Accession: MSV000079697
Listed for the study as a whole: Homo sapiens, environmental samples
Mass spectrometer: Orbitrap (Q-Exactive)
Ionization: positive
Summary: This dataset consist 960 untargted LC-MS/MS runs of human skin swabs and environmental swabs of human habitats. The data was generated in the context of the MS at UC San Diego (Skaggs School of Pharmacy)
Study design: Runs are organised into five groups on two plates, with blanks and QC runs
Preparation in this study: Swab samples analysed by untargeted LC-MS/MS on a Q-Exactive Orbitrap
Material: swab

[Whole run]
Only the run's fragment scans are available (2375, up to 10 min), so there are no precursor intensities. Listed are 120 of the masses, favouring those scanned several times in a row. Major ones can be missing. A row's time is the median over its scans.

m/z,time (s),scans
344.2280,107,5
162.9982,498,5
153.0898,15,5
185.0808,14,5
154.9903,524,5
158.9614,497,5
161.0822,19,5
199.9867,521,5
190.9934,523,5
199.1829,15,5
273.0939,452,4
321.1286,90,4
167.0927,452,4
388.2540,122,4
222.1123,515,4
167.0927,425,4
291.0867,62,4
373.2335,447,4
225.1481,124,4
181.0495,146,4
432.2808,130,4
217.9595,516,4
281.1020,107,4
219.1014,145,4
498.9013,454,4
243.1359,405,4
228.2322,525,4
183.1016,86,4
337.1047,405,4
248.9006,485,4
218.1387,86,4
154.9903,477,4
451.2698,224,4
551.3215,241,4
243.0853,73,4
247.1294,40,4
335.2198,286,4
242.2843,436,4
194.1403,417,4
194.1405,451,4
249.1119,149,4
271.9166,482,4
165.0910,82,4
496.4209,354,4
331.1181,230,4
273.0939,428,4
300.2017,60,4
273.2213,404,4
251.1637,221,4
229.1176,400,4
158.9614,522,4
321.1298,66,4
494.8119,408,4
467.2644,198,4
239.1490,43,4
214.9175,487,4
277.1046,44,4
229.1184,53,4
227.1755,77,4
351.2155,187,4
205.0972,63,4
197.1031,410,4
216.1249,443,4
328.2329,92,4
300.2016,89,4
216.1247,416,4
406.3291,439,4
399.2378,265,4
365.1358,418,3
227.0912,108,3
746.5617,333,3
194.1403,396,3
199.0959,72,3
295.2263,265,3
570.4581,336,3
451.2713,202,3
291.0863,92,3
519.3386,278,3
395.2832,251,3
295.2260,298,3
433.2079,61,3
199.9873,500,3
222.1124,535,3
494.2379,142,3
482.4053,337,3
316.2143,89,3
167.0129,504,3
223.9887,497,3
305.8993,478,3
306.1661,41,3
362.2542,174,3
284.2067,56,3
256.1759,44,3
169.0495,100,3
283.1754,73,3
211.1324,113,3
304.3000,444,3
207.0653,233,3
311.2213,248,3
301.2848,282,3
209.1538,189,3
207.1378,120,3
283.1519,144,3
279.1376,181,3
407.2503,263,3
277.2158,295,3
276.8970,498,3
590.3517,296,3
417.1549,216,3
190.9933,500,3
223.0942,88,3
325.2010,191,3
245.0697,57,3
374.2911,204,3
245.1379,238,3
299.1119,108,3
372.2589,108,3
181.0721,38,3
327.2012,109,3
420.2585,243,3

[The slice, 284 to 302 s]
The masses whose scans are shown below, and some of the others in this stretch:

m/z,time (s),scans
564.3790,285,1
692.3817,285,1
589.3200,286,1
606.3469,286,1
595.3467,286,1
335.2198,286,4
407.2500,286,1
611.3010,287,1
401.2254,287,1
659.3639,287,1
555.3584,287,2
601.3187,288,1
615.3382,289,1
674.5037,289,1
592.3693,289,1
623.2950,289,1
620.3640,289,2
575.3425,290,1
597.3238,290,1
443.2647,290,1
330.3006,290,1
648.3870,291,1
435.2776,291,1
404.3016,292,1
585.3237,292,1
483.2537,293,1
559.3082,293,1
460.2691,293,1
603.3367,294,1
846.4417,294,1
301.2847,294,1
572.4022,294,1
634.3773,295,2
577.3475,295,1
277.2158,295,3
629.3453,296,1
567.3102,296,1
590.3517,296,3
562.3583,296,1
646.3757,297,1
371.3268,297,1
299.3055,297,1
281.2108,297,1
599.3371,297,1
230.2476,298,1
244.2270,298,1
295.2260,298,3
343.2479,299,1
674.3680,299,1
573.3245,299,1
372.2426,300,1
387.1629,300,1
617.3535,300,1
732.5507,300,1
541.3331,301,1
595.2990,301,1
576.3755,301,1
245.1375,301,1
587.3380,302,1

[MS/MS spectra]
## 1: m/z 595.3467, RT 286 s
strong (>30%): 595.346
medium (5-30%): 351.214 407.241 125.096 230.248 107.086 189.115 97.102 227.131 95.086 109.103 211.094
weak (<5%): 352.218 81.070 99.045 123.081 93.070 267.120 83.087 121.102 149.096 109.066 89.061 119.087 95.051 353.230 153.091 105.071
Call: Ion formula probably C32H51O10+. This ion alone may not settle the call.

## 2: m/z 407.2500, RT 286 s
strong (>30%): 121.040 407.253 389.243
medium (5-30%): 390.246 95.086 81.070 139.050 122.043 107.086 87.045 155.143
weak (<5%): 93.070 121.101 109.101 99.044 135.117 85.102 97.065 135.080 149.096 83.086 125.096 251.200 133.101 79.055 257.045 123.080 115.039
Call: Small ions: 155.143 C10H19O+, 139.050 C6H7N2O2+, 107.086 C8H11+, 95.086 C7H11+, 87.045 C4H7O2+, 81.070 C6H9+.

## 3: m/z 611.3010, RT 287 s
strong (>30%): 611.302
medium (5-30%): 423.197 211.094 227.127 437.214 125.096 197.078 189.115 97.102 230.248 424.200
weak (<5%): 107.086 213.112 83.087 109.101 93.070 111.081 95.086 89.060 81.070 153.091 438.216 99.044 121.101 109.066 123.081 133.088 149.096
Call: Ion formula probably C29H48NaO12+. Estimated probability 0.88.
Fragment ions:
- 81.070 = C6H9+
- 89.060 = C4H9O2+
- 93.070 = C7H9+
- 95.086 = C7H11+
- 97.102 = C7H13+
- 99.044 = C5H7O2+
- 107.086 = C8H11+
- 109.101 = C8H13+
- 111.081 = C7H11O+
- 121.101 = C9H13+
- 123.081 = C8H11O+
- 149.096 = C10H13O+
- 153.091 = C9H13O2+
- 197.078 = C8H14NaO4+
- 211.094 = C9H16NaO4+
- 213.112 = C11H17O4+
- 227.127 = C12H19O4+
- 437.214 = C21H34NaO8+
- 611.302 = C29H48NaO12+ precursor

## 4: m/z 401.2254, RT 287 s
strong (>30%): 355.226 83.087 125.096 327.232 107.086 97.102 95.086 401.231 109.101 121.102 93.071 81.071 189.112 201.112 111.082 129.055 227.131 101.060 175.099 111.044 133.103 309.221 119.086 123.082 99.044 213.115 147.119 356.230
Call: Small ions: 129.055 C6H9O3+, 121.102 C9H13+, 119.086 C9H11+, 111.044 C6H7O2+, 109.101 C8H13+, 107.086 C8H11+, 101.060 C5H9O2+, 99.044 C5H7O2+, 97.102 C7H13+, 95.086 C7H11+.

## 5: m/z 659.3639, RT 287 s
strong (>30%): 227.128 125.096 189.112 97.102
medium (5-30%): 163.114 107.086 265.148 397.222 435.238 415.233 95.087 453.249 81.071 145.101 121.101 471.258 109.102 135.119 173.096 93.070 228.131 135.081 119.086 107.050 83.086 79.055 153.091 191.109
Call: Ion formula probably C31H56NaO13+. The call may need more than this one scan. Estimated probability 0.66.
Fragment ions:
- 79.055 = C6H7+
- 81.071 = C6H9+
- 83.086 = C6H11+
- 93.070 = C7H9+
- 97.102 = C7H13+
- 107.050 = C7H7O+
- 107.086 = C8H11+
- 109.102 = C8H13+
- 119.086 = C9H11+
- 121.101 = C9H13+
- 135.081 = C9H11O+
- 145.101 = C11H13+
- 153.091 = C9H13O2+
- 173.096 = C12H13O+
- 189.112 = C9H17O4+
- 227.128 = C12H19O4+

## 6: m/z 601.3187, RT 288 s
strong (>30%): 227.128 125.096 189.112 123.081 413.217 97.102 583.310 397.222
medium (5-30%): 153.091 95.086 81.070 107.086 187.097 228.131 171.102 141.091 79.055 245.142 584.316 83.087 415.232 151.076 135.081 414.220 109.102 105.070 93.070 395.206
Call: C30H49O12+; most likely C30H48O12 as [M+H]+. No structure assigned. This scan alone may not settle the call. Estimated probability 0.74.
Fragment ions:
- 79.055 = C6H7+
- 81.070 = C6H9+
- 93.070 = C7H9+
- 95.086 = C7H11+
- 97.102 = C7H13+
- 105.070 = C8H9+
- 107.086 = C8H11+
- 109.102 = C8H13+
- 123.081 = C8H11O+
- 135.081 = C9H11O+
- 141.091 = C8H13O2+
- 151.076 = C9H11O2+
- 153.091 = C9H13O2+
- 171.102 = C9H15O3+
- 187.097 = C9H15O4+
- 189.112 = C9H17O4+
- 227.128 = C12H19O4+
- 395.206 = C21H31O7+
- 397.222 = C21H33O7+
- 413.217 = C21H33O8+
- 415.232 = C21H35O8+
- 583.310 = C30H47O11+

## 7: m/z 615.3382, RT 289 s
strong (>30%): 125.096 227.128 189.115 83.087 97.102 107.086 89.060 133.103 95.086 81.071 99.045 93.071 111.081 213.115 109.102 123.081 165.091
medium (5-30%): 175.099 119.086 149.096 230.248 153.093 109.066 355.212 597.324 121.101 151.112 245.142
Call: Small ions: 151.112 C10H15O+, 149.096 C10H13O+, 123.081 C8H11O+, 121.101 C9H13+, 119.086 C9H11+, 111.081 C7H11O+, 109.102 C8H13+, 107.086 C8H11+, 99.045 C5H7O2+, 97.102 C7H13+, 95.086 C7H11+, 89.060 C4H9O2+, 81.071 C6H9+.

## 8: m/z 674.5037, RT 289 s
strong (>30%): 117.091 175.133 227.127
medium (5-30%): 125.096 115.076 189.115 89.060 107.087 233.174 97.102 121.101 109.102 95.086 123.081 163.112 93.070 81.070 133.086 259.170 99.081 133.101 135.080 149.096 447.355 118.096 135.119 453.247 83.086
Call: Tentatively PPG (11), CC(O)COC(C)COC(C)COC(C)COC(C)COC(C)COC(C)COC(C)COC(C)COC(C)COC(C)CO (C33H68O12, [M+NH4]+). Estimated probability 0.66. Class: Organooxygen compounds. This scan alone may not settle the call.
Ranked candidates for C33H68O12 [M+NH4]+:
- PPG (11), CC(O)COC(C)COC(C)COC(C)COC(C)COC(C)COC(C)COC(C)COC(C)COC(C)COC(C)CO: 66%
- not listed: 34%
Fragment ions:
- 81.070 = C6H9+
- 83.086 = C6H11+
- 89.060 = C4H9O2+
- 93.070 = C7H9+
- 95.086 = C7H11+
- 97.102 = C7H13+
- 99.081 = C6H11O+
- 109.102 = C8H13+
- 115.076 = C6H11O2+
- 117.091 = C6H13O2+
- 121.101 = C9H13+
- 123.081 = C8H11O+
- 133.086 = C6H13O3+
- 133.101 = C10H13+
- 135.080 = C9H11O+
- 149.096 = C10H13O+
- 163.112 = C11H15O+
- 175.133 = C9H19O3+
- 189.115 = C12H15NO+•
- 227.127 = C12H19O4+
- 233.174 = C12H25O4+
- 259.170 = C17H23O2+

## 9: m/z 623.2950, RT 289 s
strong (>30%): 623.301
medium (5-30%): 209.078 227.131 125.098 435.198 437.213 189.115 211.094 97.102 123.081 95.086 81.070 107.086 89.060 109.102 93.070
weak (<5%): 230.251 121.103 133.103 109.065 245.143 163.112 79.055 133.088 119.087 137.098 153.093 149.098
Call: Small ions: 163.112 C11H15O+, 123.081 C8H11O+, 109.102 C8H13+, 109.065 C7H9O+, 107.086 C8H11+, 97.102 C7H13+, 95.086 C7H11+, 93.070 C7H9+, 89.060 C4H9O2+, 81.070 C6H9+, 79.055 C6H7+.

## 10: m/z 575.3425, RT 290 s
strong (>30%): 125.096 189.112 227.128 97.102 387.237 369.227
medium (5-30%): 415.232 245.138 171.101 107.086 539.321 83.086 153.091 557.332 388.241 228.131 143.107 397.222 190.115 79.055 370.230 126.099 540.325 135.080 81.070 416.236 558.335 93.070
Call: Ion formula probably C29H51O11+.
Fragment ions:
- 79.055 = C6H7+
- 81.070 = C6H9+
- 83.086 = C6H11+
- 93.070 = C7H9+
- 97.102 = C7H13+
- 107.086 = C8H11+
- 135.080 = C9H11O+
- 143.107 = C8H15O2+
- 153.091 = C9H13O2+
- 171.101 = C9H15O3+
- 189.112 = C9H17O4+
- 227.128 = C12H19O4+
- 245.138 = C12H21O5+
- 369.227 = C20H33O6+
- 387.237 = C20H35O7+
- 397.222 = C21H33O7+
- 415.232 = C21H35O8+
- 539.321 = C29H47O9+
- 557.332 = C29H49O10+

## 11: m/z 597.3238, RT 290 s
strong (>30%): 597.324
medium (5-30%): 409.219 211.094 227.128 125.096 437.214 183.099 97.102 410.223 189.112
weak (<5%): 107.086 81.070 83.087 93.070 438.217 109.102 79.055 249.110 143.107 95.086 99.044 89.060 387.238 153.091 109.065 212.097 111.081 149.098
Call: Ion formula probably C29H50NaO11+.
Fragment ions:
- 79.055 = C6H7+
- 81.070 = C6H9+
- 89.060 = C4H9O2+
- 93.070 = C7H9+
- 95.086 = C7H11+
- 97.102 = C7H13+
- 99.044 = C5H7O2+
- 107.086 = C8H11+
- 109.065 = C7H9O+
- 109.102 = C8H13+
- 111.081 = C7H11O+
- 143.107 = C8H15O2+
- 153.091 = C9H13O2+
- 183.099 = C8H16NaO3+
- 189.112 = C9H17O4+
- 211.094 = C9H16NaO4+
- 227.128 = C12H19O4+
- 249.110 = C12H18NaO4+
- 409.219 = C20H34NaO7+
- 437.214 = C21H34NaO8+
- 597.324 = C29H50NaO11+ precursor

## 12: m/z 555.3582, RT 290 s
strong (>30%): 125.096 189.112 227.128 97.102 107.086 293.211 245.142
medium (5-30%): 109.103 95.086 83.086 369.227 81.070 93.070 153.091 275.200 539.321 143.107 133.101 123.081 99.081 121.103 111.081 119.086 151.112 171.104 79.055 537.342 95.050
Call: Small ions: 151.112 C10H15O+, 133.101 C10H13+, 123.081 C8H11O+, 119.086 C9H11+, 111.081 C7H11O+, 107.086 C8H11+, 99.081 C6H11O+, 97.102 C7H13+, 95.086 C7H11+, 95.050 C6H7O+, 93.070 C7H9+, 83.086 C6H11+, 81.070 C6H9+, 79.055 C6H7+.

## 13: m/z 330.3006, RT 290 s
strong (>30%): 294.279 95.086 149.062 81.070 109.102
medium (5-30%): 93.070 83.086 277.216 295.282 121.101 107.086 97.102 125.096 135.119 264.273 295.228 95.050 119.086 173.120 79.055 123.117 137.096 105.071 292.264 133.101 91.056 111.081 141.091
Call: Ion formula probably C19H40NO3+. Estimated probability 0.77.
Fragment ions:
- 79.055 = C6H7+
- 81.070 = C6H9+
- 83.086 = C6H11+
- 93.070 = C7H9+
- 95.050 = C6H7O+
- 95.086 = C7H11+
- 97.102 = C7H13+
- 107.086 = C8H11+
- 109.102 = C8H13+
- 111.081 = C7H11O+
- 119.086 = C9H11+
- 121.101 = C9H13+
- 123.117 = C9H15+
- 133.101 = C10H13+
- 137.096 = C9H13O+
- 141.091 = C8H13O2+
- 294.279 = C19H36NO+

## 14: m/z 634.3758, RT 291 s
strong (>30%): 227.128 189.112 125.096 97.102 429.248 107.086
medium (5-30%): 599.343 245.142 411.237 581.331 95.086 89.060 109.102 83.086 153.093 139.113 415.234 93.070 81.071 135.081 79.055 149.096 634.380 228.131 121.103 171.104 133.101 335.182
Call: Ion formula probably C31H56NO12+. Estimated probability 0.61.
Fragment ions:
- 79.055 = C6H7+
- 83.086 = C6H11+
- 89.060 = C4H9O2+
- 93.070 = C7H9+
- 95.086 = C7H11+
- 97.102 = C7H13+
- 107.086 = C8H11+
- 109.102 = C8H13+
- 133.101 = C10H13+
- 135.081 = C9H11O+
- 149.096 = C10H13O+
- 171.104 = C12H13N+•
- 189.112 = C9H17O4+
- 227.128 = C12H19O4+
- 245.142 = C15H19NO2+•
- 411.237 = C22H35O7+
- 415.234 = C21H35O8+
- 429.248 = C22H37O8+
- 581.331 = C31H49O10+
- 599.343 = C31H51O11+
- 634.380 = C31H56NO12+ precursor

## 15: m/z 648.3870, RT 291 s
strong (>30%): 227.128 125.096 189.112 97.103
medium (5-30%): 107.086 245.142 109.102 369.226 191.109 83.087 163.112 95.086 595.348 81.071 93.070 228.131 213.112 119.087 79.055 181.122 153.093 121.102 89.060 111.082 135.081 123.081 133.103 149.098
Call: Small ions: 135.081 C9H11O+, 123.081 C8H11O+, 121.102 C9H13+, 109.102 C8H13+, 107.086 C8H11+, 95.086 C7H11+, 93.070 C7H9+, 89.060 C4H9O2+, 79.055 C6H7+.

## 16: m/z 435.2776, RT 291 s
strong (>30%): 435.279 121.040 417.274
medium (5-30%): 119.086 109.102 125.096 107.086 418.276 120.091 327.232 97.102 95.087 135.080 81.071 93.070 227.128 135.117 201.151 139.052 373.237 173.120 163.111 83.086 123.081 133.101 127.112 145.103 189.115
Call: Small ions: 135.117 C10H15+, 133.101 C10H13+, 127.112 C8H15O+, 123.081 C8H11O+, 119.086 C9H11+, 109.102 C8H13+, 107.086 C8H11+, 97.102 C7H13+, 93.070 C7H9+, 83.086 C6H11+, 81.071 C6H9+.

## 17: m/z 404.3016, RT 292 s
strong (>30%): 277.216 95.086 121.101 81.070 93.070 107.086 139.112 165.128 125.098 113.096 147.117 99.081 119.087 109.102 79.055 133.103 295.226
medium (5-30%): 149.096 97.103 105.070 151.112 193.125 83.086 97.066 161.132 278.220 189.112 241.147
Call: A weak lead: MG 18:2;O2, C21H38O6, [M+NH4]+. Estimated probability 0.51.
Fragment ions:
- 79.055 = C6H7+
- 81.070 = C6H9+
- 83.086 = C6H11+
- 93.070 = C7H9+
- 95.086 = C7H11+
- 99.081 = C6H11O+
- 105.070 = C8H9+
- 107.086 = C8H11+
- 109.102 = C8H13+
- 113.096 = C7H13O+
- 121.101 = C9H13+
- 139.112 = C9H15O+
- 147.117 = C11H15+
- 149.096 = C10H13O+
- 151.112 = C10H15O+
- 161.132 = C12H17+
- 165.128 = C11H17O+
- 189.112 = C9H17O4+
- 277.216 = C18H29O2+
- 295.226 = C18H31O3+

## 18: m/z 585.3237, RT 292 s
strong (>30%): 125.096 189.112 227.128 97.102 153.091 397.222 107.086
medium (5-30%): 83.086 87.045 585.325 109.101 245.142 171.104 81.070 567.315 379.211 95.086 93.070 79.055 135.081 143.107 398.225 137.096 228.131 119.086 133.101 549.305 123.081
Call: Ion formula probably C30H49O11+.
Fragment ions:
- 79.055 = C6H7+
- 81.070 = C6H9+
- 83.086 = C6H11+
- 87.045 = C4H7O2+
- 93.070 = C7H9+
- 95.086 = C7H11+
- 97.102 = C7H13+
- 107.086 = C8H11+
- 109.101 = C8H13+
- 119.086 = C9H11+
- 123.081 = C8H11O+
- 133.101 = C10H13+
- 135.081 = C9H11O+
- 137.096 = C9H13O+
- 143.107 = C8H15O2+
- 153.091 = C9H13O2+
- 189.112 = C9H17O4+
- 227.128 = C12H19O4+
- 379.211 = C21H31O6+
- 397.222 = C21H33O7+
- 549.305 = C30H45O9+
- 567.315 = C30H47O10+
- 585.325 = C30H49O11+ precursor

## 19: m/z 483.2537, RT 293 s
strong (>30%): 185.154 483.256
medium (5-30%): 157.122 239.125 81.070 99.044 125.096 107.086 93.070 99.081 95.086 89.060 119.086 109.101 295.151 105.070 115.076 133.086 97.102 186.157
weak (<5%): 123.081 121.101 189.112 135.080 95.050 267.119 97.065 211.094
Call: Ion formula probably C23H40NaO9+. This ion alone may not settle the call. Estimated probability 0.58.
Fragment ions:
- 81.070 = C6H9+
- 89.060 = C4H9O2+
- 93.070 = C7H9+
- 95.050 = C6H7O+
- 95.086 = C7H11+
- 97.065 = C6H9O+
- 97.102 = C7H13+
- 99.044 = C5H7O2+
- 99.081 = C6H11O+
- 105.070 = C8H9+
- 107.086 = C8H11+
- 109.101 = C8H13+
- 115.076 = C6H11O2+
- 119.086 = C9H11+
- 121.101 = C9H13+
- 123.081 = C8H11O+
- 133.086 = C6H13O3+
- 135.080 = C9H11O+
- 157.122 = C9H17O2+
- 185.154 = C11H21O2+
- 189.112 = C9H17O4+
- 239.125 = C11H20NaO4+
- 267.119 = C12H20NaO5+
- 295.151 = C14H24NaO5+
- 483.256 = C23H40NaO9+ precursor

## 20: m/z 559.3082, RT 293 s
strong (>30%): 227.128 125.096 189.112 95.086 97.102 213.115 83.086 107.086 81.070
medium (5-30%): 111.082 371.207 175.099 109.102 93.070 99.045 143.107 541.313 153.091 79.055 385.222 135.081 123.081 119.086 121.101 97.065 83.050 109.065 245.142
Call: Small ions: 143.107 C8H15O2+, 135.081 C9H11O+, 123.081 C8H11O+, 121.101 C9H13+, 119.086 C9H11+, 109.102 C8H13+, 109.065 C7H9O+, 107.086 C8H11+, 99.045 C5H7O2+, 97.102 C7H13+, 97.065 C6H9O+, 95.086 C7H11+, 93.070 C7H9+, 83.086 C6H11+, 83.050 C5H7O+, 81.070 C6H9+, 79.055 C6H7+.

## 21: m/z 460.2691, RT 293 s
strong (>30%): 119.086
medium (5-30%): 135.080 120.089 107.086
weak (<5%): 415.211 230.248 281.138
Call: Ion formula probably C26H38NO6+. This scan alone may not settle the call. Estimated probability 0.86.
Fragment ions:
- 107.086 = C8H11+
- 119.086 = C9H11+
- 135.080 = C9H11O+
- 415.211 = C24H31O6+

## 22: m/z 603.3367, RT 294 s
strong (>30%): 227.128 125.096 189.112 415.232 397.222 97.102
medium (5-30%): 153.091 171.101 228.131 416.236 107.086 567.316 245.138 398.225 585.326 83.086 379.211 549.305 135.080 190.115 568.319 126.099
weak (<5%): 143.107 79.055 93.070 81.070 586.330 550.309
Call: Ion formula probably C30H51O12+.
Fragment ions:
- 79.055 = C6H7+
- 81.070 = C6H9+
- 83.086 = C6H11+
- 93.070 = C7H9+
- 97.102 = C7H13+
- 107.086 = C8H11+
- 135.080 = C9H11O+
- 143.107 = C8H15O2+
- 153.091 = C9H13O2+
- 171.101 = C9H15O3+
- 189.112 = C9H17O4+
- 227.128 = C12H19O4+
- 245.138 = C12H21O5+
- 379.211 = C21H31O6+
- 397.222 = C21H33O7+
- 415.232 = C21H35O8+
- 549.305 = C30H45O9+
- 567.316 = C30H47O10+
- 585.326 = C30H49O11+

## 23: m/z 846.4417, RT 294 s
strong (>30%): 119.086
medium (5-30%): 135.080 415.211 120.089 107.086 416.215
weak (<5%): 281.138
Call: Ion formula probably C48H64NO12+. This ion alone may not settle the call. Estimated probability 0.73.
Fragment ions:
- 107.086 = C8H11+
- 119.086 = C9H11+
- 135.080 = C9H11O+
- 281.138 = C15H21O5+
- 415.211 = C24H31O6+

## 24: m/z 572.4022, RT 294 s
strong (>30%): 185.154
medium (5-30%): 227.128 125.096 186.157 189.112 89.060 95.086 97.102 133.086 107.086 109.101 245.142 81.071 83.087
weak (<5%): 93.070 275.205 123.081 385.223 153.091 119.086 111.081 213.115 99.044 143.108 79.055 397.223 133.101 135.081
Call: [M+NH4]+ of C27H54O11, probably CCCCCCCCC(=O)OCCOCCOCCOCCOCCOCCOCCOCCOCCO. Estimated probability 0.71.
Ranked candidates for C27H54O11 [M+NH4]+:
- CCCCCCCCC(=O)OCCOCCOCCOCCOCCOCCOCCOCCOCCO: 71%
- not listed: 29%
Fragment ions:
- 81.071 = C6H9+
- 89.060 = C4H9O2+ from *CCOCCO
- 93.070 = C7H9+
- 95.086 = C7H11+
- 97.102 = C7H13+
- 107.086 = C8H11+
- 109.101 = C8H13+
- 123.081 = C8H11O+
- 133.086 = C6H13O3+ from *CCOCCOCCO
- 185.154 = C11H21O2+ from *CCOC(=O)CCCCCCCC
- 189.112 = C9H17O4+
- 227.128 = C12H19O4+

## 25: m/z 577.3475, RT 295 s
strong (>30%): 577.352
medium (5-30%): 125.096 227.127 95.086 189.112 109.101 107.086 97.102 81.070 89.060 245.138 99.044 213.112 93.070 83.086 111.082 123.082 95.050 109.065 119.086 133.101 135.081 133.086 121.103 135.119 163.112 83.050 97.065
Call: Small ions: 163.112 C11H15O+, 135.081 C9H11O+, 133.101 C10H13+, 133.086 C6H13O3+, 119.086 C9H11+, 109.101 C8H13+, 109.065 C7H9O+, 107.086 C8H11+, 99.044 C5H7O2+, 97.102 C7H13+, 97.065 C6H9O+, 95.086 C7H11+, 95.050 C6H7O+, 93.070 C7H9+, 89.060 C4H9O2+, 83.086 C6H11+, 83.050 C5H7O+, 81.070 C6H9+. Formula candidates: C31H49N2O8+ 0.22.

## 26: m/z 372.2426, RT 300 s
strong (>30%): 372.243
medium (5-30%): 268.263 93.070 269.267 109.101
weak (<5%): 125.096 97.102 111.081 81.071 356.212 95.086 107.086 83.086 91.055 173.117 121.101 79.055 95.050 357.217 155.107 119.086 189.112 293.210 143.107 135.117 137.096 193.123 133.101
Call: Ion formula probably C16H38NO6S+. This scan alone may not settle the call. Estimated probability 0.71.
Fragment ions:
- 79.055 = C6H7+
- 81.071 = C6H9+
- 83.086 = C6H11+
- 91.055 = C7H7+
- 93.070 = C7H9+
- 95.050 = C6H7O+
- 95.086 = C7H11+
- 97.102 = C7H13+
- 107.086 = C8H11+
- 109.101 = C8H13+
- 111.081 = C7H11O+
- 119.086 = C9H11+
- 121.101 = C9H13+
- 133.101 = C10H13+
- 135.117 = C10H15+
- 137.096 = C9H13O+
- 143.107 = C8H15O2+
- 155.107 = C9H15O2+
- 173.117 = C9H17O3+
- 189.112 = C9H17O4+
- 193.123 = C12H17O2+
- 356.212 = C15H34NO6S+
- 372.243 = C16H38NO6S+ precursor

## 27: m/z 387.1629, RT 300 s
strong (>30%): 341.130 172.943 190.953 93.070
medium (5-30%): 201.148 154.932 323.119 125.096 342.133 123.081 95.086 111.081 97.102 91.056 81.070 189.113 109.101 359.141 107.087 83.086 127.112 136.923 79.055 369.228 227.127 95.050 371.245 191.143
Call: Small ions: 127.112 C8H15O+, 123.081 C8H11O+, 111.081 C7H11O+, 109.101 C8H13+, 97.102 C7H13+, 95.086 C7H11+, 95.050 C6H7O+, 93.070 C7H9+, 83.086 C6H11+, 81.070 C6H9+, 79.055 C6H7+.

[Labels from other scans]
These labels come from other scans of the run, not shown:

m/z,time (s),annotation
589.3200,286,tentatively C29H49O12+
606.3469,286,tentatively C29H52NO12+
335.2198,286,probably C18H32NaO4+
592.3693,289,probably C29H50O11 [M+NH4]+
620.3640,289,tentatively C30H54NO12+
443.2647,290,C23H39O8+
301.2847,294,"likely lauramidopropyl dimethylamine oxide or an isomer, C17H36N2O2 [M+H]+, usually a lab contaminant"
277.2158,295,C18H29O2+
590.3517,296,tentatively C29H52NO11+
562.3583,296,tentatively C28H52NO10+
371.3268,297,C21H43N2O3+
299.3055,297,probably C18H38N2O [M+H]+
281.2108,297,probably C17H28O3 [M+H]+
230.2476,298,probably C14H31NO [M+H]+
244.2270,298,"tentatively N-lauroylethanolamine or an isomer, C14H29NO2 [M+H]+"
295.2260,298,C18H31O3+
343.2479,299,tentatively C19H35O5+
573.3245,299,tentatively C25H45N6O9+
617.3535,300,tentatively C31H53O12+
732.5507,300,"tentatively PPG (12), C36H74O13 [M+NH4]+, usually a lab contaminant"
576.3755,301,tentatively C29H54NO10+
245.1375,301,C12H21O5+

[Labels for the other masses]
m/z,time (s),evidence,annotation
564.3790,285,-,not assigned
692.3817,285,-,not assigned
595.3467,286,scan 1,tentatively C32H51O10+
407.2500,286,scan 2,not assigned
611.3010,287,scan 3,tentatively C29H48NaO12+
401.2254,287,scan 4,not assigned
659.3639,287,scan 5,tentatively C31H56NaO13+
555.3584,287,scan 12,not assigned
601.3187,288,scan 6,probably C30H48O12 [M+H]+
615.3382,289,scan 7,not assigned
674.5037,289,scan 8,"tentatively PPG (11), C33H68O12 [M+NH4]+, usually a lab contaminant"
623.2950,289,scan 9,not assigned
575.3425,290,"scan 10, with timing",probably [M+H]+ of the molecule that gives 592.3693 (C29H50O11)
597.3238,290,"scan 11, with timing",probably [M+Na]+ of the molecule that gives 592.3693 (C29H50O11)
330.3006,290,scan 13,tentatively C19H40NO3+
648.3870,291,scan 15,not assigned
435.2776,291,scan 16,not assigned
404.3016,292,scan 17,"tentatively MG 18:2;O2, C21H38O6 [M+NH4]+"
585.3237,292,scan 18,tentatively C30H49O11+
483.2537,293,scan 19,tentatively C23H40NaO9+
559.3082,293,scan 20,not assigned
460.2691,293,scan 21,tentatively C26H38NO6+
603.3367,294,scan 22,tentatively C30H51O12+
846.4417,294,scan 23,tentatively C48H64NO12+
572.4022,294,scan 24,"likely CCCCCCCCC(=O)OCCOCCOCCOCCOCCOCCOCCOCCOCCO, C27H54O11 [M+NH4]+, usually a lab contaminant"
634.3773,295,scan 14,tentatively C31H56NO12+
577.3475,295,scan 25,not assigned
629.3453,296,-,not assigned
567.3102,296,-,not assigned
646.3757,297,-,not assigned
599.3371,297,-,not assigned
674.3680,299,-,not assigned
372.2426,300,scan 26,tentatively C16H38NO6S+
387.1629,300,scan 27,not assigned
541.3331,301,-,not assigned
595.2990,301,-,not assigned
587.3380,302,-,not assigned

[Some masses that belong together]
- At 289 s, 3 masses probably come from one molecule, C29H50O11: 592.3693 [M+NH4]+, 575.3425 [M+H]+ and 597.3238 [M+Na]+.